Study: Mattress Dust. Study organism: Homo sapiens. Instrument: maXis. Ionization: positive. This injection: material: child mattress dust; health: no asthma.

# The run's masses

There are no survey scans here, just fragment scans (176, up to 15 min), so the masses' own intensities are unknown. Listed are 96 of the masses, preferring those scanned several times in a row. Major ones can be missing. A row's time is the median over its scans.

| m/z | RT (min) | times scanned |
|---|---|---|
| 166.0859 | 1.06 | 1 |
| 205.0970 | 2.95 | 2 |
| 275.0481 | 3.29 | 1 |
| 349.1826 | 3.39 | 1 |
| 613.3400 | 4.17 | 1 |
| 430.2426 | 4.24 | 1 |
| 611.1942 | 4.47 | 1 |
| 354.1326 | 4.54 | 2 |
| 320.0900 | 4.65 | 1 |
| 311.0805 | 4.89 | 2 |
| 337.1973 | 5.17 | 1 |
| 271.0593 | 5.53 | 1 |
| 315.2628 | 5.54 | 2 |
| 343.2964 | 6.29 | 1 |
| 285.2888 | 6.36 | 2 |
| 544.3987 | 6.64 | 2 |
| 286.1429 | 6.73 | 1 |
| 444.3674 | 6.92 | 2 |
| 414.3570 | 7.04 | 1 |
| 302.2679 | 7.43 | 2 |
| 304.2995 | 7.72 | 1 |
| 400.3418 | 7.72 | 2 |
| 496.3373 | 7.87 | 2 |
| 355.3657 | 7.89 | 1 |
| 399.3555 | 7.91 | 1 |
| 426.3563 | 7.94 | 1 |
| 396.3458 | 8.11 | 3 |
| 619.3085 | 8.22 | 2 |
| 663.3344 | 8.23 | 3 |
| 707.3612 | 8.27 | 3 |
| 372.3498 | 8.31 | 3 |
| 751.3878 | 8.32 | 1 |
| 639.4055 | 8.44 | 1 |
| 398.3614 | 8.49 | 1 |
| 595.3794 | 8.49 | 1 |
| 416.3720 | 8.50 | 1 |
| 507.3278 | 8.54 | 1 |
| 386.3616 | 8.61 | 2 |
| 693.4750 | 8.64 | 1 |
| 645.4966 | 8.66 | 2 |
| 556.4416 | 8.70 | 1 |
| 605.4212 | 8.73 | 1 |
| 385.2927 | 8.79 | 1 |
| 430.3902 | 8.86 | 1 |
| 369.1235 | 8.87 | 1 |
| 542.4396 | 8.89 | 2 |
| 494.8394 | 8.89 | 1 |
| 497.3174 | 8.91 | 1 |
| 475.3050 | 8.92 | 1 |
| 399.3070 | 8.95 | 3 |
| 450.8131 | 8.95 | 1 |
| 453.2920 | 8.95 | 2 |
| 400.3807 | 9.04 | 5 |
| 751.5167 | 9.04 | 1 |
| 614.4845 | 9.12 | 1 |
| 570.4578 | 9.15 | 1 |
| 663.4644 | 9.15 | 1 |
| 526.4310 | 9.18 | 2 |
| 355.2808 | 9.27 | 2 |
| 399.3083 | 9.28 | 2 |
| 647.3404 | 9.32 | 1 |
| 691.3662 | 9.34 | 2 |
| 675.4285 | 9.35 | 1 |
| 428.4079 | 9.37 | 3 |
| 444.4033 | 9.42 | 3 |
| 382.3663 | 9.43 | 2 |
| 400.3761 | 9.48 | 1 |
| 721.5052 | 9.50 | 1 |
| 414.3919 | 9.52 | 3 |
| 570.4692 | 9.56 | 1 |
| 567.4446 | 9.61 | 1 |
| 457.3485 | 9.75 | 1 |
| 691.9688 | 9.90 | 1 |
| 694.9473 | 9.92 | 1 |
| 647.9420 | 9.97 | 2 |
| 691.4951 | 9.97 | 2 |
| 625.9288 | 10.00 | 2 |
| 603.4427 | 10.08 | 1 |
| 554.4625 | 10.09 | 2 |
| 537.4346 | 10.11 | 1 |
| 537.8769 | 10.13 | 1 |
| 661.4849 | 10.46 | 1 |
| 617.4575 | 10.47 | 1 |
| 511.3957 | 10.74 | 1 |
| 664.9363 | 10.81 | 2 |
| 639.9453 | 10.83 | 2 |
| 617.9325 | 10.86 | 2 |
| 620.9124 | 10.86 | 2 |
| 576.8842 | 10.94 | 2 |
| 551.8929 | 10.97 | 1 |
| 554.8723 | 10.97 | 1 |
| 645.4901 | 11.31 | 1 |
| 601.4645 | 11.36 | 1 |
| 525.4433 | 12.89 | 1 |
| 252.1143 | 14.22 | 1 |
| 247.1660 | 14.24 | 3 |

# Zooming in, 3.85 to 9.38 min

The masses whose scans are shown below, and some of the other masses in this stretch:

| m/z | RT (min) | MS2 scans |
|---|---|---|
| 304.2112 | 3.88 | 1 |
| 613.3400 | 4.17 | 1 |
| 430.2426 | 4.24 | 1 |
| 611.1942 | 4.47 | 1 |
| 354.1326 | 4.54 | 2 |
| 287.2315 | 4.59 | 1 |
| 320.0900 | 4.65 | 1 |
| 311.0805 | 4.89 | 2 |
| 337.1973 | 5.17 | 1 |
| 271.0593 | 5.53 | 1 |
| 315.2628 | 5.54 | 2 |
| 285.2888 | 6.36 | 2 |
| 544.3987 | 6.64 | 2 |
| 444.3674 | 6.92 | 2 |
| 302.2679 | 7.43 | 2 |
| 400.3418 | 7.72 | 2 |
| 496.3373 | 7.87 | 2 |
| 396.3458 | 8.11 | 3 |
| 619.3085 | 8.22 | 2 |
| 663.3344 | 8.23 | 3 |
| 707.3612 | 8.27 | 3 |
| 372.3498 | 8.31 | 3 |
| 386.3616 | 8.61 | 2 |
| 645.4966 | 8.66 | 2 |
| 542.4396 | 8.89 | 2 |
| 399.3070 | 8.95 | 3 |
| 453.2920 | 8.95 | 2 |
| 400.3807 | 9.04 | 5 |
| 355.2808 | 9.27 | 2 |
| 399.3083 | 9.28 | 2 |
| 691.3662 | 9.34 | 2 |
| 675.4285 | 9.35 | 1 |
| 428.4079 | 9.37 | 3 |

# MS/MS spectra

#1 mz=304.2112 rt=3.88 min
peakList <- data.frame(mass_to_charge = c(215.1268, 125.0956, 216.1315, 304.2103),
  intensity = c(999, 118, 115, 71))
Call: Likely formula C15H30NO5 ([M]+, ion C15H30NO5+). Estimated probability 0.79.
Peak assignments: 304.2103: C15H30NO5+ (precursor) | 215.1268: C11H19O4+ (loss of C4H11NO) | 125.0956: C8H13O+
Chance of each structure for C15H30NO5 [M]+: 0.18 C[N+](C)(CCO)CCOC(=O)CCCCCCCC(=O)O (in silico) | 0.82 not listed

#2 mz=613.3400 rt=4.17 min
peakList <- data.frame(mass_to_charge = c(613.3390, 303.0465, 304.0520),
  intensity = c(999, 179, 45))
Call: [M+Na]+ of C26H54O14; best candidate, uncertain: HO-PEG13-OH, OCCOCCOCCOCCOCCOCCOCCOCCOCCOCCOCCOCCOCCO. Estimated probability 0.69. Class: Organooxygen compounds. Another ion of the same compound would help confirm this.

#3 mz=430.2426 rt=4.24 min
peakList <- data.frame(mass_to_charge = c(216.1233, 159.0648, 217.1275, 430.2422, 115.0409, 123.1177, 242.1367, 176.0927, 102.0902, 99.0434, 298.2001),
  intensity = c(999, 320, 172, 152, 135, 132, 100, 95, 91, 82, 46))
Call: [M+H]+ of C21H35NO8, probably COC(=O)CCC(=O)OCCN1C(C)(C)CC(OC(=O)CCC(=O)OC)CC1(C)C. Estimated probability 0.78. Class: Carboxylic acids and derivatives.
Peak assignments: 430.2422: C21H36NO8+ (precursor) | 298.2001: C16H28NO4+ | 242.1367: C12H20NO4+ | 216.1233: C10H18NO4+ | 176.0927: C7H14NO4+ | 159.0648: C7H11O4+ | 123.1177: C9H15+ | 102.0902: C5H12NO+ | 99.0434: C5H7O2+
Chance of each structure for C21H35NO8 [M+H]+: 0.78 COC(=O)CCC(=O)OCCN1C(C)(C)CC(OC(=O)CCC(=O)OC)CC1(C)C | 0.22 not listed

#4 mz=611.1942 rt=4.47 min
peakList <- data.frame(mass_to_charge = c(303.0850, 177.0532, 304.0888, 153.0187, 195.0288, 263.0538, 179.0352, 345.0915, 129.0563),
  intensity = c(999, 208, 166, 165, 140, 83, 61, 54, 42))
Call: Tentatively Hesperidin, COc1ccc(C2CC(=O)c3c(O)cc(OC4OC(COC5OC(C)C(O)C(O)C5O)C(O)C(O)C4O)cc3O2)cc1O or a related isomer (C28H34O15, [M+H]+). Estimated probability 0.52. Class: Flavonoids.
Peak assignments: 303.0850: C16H15O6+ | 263.0538: C13H11O6+ | 195.0288: C9H7O5+ | 179.0352: C9H7O4+ | 177.0532: C10H9O3+ | 153.0187: C7H5O4+ | 129.0563: C6H9O3+

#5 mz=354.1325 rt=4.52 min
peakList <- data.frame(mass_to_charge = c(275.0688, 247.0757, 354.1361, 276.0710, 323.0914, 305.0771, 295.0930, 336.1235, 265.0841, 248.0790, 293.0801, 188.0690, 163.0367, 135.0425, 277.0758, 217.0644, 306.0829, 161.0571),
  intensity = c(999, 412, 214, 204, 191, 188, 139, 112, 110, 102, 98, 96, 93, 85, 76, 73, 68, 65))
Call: Level 2: Chelidonine | C20H19NO5 | [M+H]+ | CN1Cc2c(ccc3c2OCO3)C2C(O)Cc3cc4c(cc3C21)OCO4. (Alkaloids and derivatives / Benzophenanthridine alkaloids).
Peak assignments: 354.1361: C20H20NO5+ (precursor) | 336.1235: C20H18NO4+ (loss of H2O) | 323.0914: C19H15O5+ (loss of CH5N) | 305.0771: C19H13O4+ | 295.0930: C18H15O4+ (loss of C2H5NO) | 293.0801: C18H13O4+ (loss of C2H7NO) | 275.0688: C18H11O3+ | 265.0841: C17H13O3+ (loss of C3H7NO2) | 247.0757: C17H11O2+ | 217.0644: C16H9O+ | 188.0690: C11H10NO2+ | 135.0425: C8H7O2+ methylenedioxybenzyl or methoxybenzoyl

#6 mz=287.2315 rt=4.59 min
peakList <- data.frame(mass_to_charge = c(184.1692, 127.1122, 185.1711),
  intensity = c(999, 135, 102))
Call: [M+H]+ of C15H30N2O3, probably carboxymethyl-dimethyl-[3-(octanoylamino)propyl]azanium, CCCCCCCC(=O)NCCC[N+](C)(C)CC(=O)[O-]. Estimated probability 0.82.
Peak assignments: 184.1692: C11H22NO+ | 127.1122: C8H15O+
Chance of each structure for C15H30N2O3 [M+H]+: 0.82 carboxymethyl-dimethyl-[3-(octanoylamino)propyl]azanium, CCCCCCCC(=O)NCCC[N+](C)(C)CC(=O)[O-] | 0.18 not listed

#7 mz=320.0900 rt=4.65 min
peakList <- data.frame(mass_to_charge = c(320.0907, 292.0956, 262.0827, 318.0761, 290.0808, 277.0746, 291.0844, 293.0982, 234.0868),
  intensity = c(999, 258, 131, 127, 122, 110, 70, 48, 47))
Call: Level 2: Coptisine | C19H14NO4 | [M]+ | c1c2c(cc3c1OCO3)-c1cc3ccc4c(c3c[n+]1CC2)OCO4. Belongs to Protoberberine alkaloids and derivatives.
Peak assignments: 320.0907: C19H14NO4+ (precursor) | 292.0956: C18H14NO3+ (loss of CO) | 290.0808: C18H12NO3+ (loss of CH2O)

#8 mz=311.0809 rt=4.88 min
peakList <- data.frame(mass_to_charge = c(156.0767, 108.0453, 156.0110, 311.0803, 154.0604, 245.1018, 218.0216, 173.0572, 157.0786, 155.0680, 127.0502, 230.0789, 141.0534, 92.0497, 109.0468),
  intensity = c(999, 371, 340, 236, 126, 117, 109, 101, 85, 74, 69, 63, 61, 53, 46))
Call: [M+H]+ of C12H14N4O4S, probably Sulfadimethoxine, COc1cc(NS(=O)(=O)c2ccc(N)cc2)nc(OC)n1. Estimated probability 0.78. Class: Benzene and substituted derivatives.
Peak assignments: 311.0803: C12H15N4O4S+ (precursor) | 245.1018: C12H13N4O2+ (loss of H2O2S) | 173.0572: C6H9N2O4+ | 156.0767: C6H10N3O2+ | 156.0110: C6H6NO2S+ | 154.0604: C6H8N3O2+ | 141.0534: C7H9O3+ | 127.0502: C5H7N2O2+ | 108.0453: C6H6NO+ | 92.0497: C6H6N+
Chance of each structure for C12H14N4O4S [M+H]+: 0.78 Sulfadimethoxine, COc1cc(NS(=O)(=O)c2ccc(N)cc2)nc(OC)n1 | 0.09 sulphamoprine, COc1cc(OC)nc(NS(=O)(=O)c2ccc(N)cc2)n1 | 0.05 Sulfadoxine, COc1ncnc(NS(=O)(=O)c2ccc(N)cc2)c1OC | 0.08 not listed

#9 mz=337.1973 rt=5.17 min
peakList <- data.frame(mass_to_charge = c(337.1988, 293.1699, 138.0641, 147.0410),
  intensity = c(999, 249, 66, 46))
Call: [M+H]+ of C15H24N6O3, probably C1CN(c2nc(N3CCOCC3)nc(N3CCOCC3)n2)CCO1. Estimated probability 0.76.
Peak assignments: 337.1988: C15H25N6O3+ (precursor) | 293.1699: C13H21N6O2+ (loss of C2H4O)
Chance of each structure for C15H24N6O3 [M+H]+: 0.76 C1CN(c2nc(N3CCOCC3)nc(N3CCOCC3)n2)CCO1 | 0.24 not listed

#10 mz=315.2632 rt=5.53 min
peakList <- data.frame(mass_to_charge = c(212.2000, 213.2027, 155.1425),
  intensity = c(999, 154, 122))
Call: [M+H]+ of C17H34N2O3; best candidate, uncertain: 2-[3-(decanoylamino)propyl-dimethylazaniumyl]acetate, CCCCCCCCCC(=O)NCCC[N+](C)(C)CC(=O)[O-]. Estimated probability 0.54.
Peak assignments: 212.2000: C13H26NO+ | 155.1425: C10H19O+
Chance of each structure for C17H34N2O3 [M+H]+: 0.54 2-[3-(decanoylamino)propyl-dimethylazaniumyl]acetate, CCCCCCCCCC(=O)NCCC[N+](C)(C)CC(=O)[O-] | 0.46 not listed

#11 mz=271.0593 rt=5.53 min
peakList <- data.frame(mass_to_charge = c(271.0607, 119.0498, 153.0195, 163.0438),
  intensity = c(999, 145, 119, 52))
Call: Ion formula C15H11O5+; adduct and structure open. Estimated probability 1.00. Class: Flavonoids.
Peak assignments: 271.0607: C15H11O5+ (precursor) | 153.0195: C7H5O4+ | 119.0498: C8H7O+

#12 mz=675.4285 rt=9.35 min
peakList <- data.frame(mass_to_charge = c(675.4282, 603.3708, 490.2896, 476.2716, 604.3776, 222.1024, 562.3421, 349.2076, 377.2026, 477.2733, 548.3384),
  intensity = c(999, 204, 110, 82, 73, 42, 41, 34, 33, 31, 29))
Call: Likely formula C34H60N4O8 ([M+Na]+, ion C34H60N4NaO8+). Estimated probability 0.95. Class: Peptidomimetics.
Chance of each structure for C34H60N4O8 [M+Na]+: 0.06 CC(C)CC1NC(=O)C(C(C)C)NC(=O)C(C(C)C)OC(=O)C(CC(C)C)N(C)C(=O)C(C(C)C)NC(=O)C(CC(C)C)OC1=O | 0.05 Sporidesmolide II, CCC(C)C1N=C(O)C(C(C)C)OC(=O)C(CC(C)C)N(C)C(=O)C(C(C)C)N=C(O)C(C(C)C)OC(=O)C(CC(C)C)N=C1O | 0.04 CC(C)CC1C(=O)OC(C(C)C)C(=O)NC(C(C)C)C(=O)N(C)C(CC(C)C)C(=O)OC(C(C)C)C(=O)NC(C(C)C)C(=O)N1C (in silico) | 0.03 CCC(C)C1C(=O)OC(C(C)C)C(=O)NC(C(C)C)C(=O)N(C)C(CC(C)C)C(=O)OC(C(C)C)C(=O)NC(C(C)C)C(=O)N1C (in silico) | 0.82 not listed

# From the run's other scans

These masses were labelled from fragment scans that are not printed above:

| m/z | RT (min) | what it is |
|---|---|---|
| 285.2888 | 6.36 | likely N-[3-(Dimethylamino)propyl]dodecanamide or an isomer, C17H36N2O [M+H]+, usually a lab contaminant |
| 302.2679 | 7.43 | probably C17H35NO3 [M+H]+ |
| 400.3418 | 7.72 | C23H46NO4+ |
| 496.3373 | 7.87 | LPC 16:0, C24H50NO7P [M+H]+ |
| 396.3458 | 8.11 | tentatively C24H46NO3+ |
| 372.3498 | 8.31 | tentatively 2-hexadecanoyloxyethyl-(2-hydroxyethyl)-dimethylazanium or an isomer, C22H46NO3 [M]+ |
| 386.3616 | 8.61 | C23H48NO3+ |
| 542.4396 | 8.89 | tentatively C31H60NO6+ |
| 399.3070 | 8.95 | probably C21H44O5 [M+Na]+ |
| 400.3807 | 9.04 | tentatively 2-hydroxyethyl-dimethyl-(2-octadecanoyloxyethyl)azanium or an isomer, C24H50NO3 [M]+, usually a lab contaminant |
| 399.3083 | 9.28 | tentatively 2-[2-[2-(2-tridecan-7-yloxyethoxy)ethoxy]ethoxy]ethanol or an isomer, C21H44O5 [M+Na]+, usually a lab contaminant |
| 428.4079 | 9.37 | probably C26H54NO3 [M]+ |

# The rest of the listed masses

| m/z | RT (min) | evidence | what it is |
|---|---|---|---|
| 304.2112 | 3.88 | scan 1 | probably C15H30NO5 [M]+ |
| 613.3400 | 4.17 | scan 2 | tentatively HO-PEG13-OH, C26H54O14 [M+Na]+, usually a lab contaminant |
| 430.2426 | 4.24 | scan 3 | likely COC(=O)CCC(=O)OCCN1C(C)(C)CC(OC(=O)CCC(=O)OC)CC1(C)C, C21H35NO8 [M+H]+, usually a lab contaminant |
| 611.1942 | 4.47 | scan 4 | tentatively Hesperidin or an isomer, C28H34O15 [M+H]+ |
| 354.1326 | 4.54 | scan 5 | putatively Chelidonine, C20H19NO5 [M+H]+ |
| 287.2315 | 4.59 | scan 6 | likely carboxymethyl-dimethyl-[3-(octanoylamino)propyl]azanium, C15H30N2O3 [M+H]+, usually a lab contaminant |
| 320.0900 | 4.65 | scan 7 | putatively Coptisine, C19H14NO4 [M]+ |
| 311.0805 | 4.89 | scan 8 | likely Sulfadimethoxine, C12H14N4O4S [M+H]+, often an added standard |
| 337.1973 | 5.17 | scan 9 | likely C1CN(c2nc(N3CCOCC3)nc(N3CCOCC3)n2)CCO1, C15H24N6O3 [M+H]+, usually a lab contaminant |
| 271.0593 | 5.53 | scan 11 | C15H11O5+ |
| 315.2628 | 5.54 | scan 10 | tentatively 2-[3-(decanoylamino)propyl-dimethylazaniumyl]acetate, C17H34N2O3 [M+H]+, usually a lab contaminant |
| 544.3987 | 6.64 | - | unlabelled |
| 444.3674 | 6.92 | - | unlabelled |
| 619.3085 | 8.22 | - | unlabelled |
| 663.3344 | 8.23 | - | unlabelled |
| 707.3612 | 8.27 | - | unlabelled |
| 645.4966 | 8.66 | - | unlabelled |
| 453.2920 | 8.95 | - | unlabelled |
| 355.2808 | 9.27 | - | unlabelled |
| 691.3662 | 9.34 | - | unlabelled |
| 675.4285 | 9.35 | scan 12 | probably C34H60N4O8 [M+Na]+ |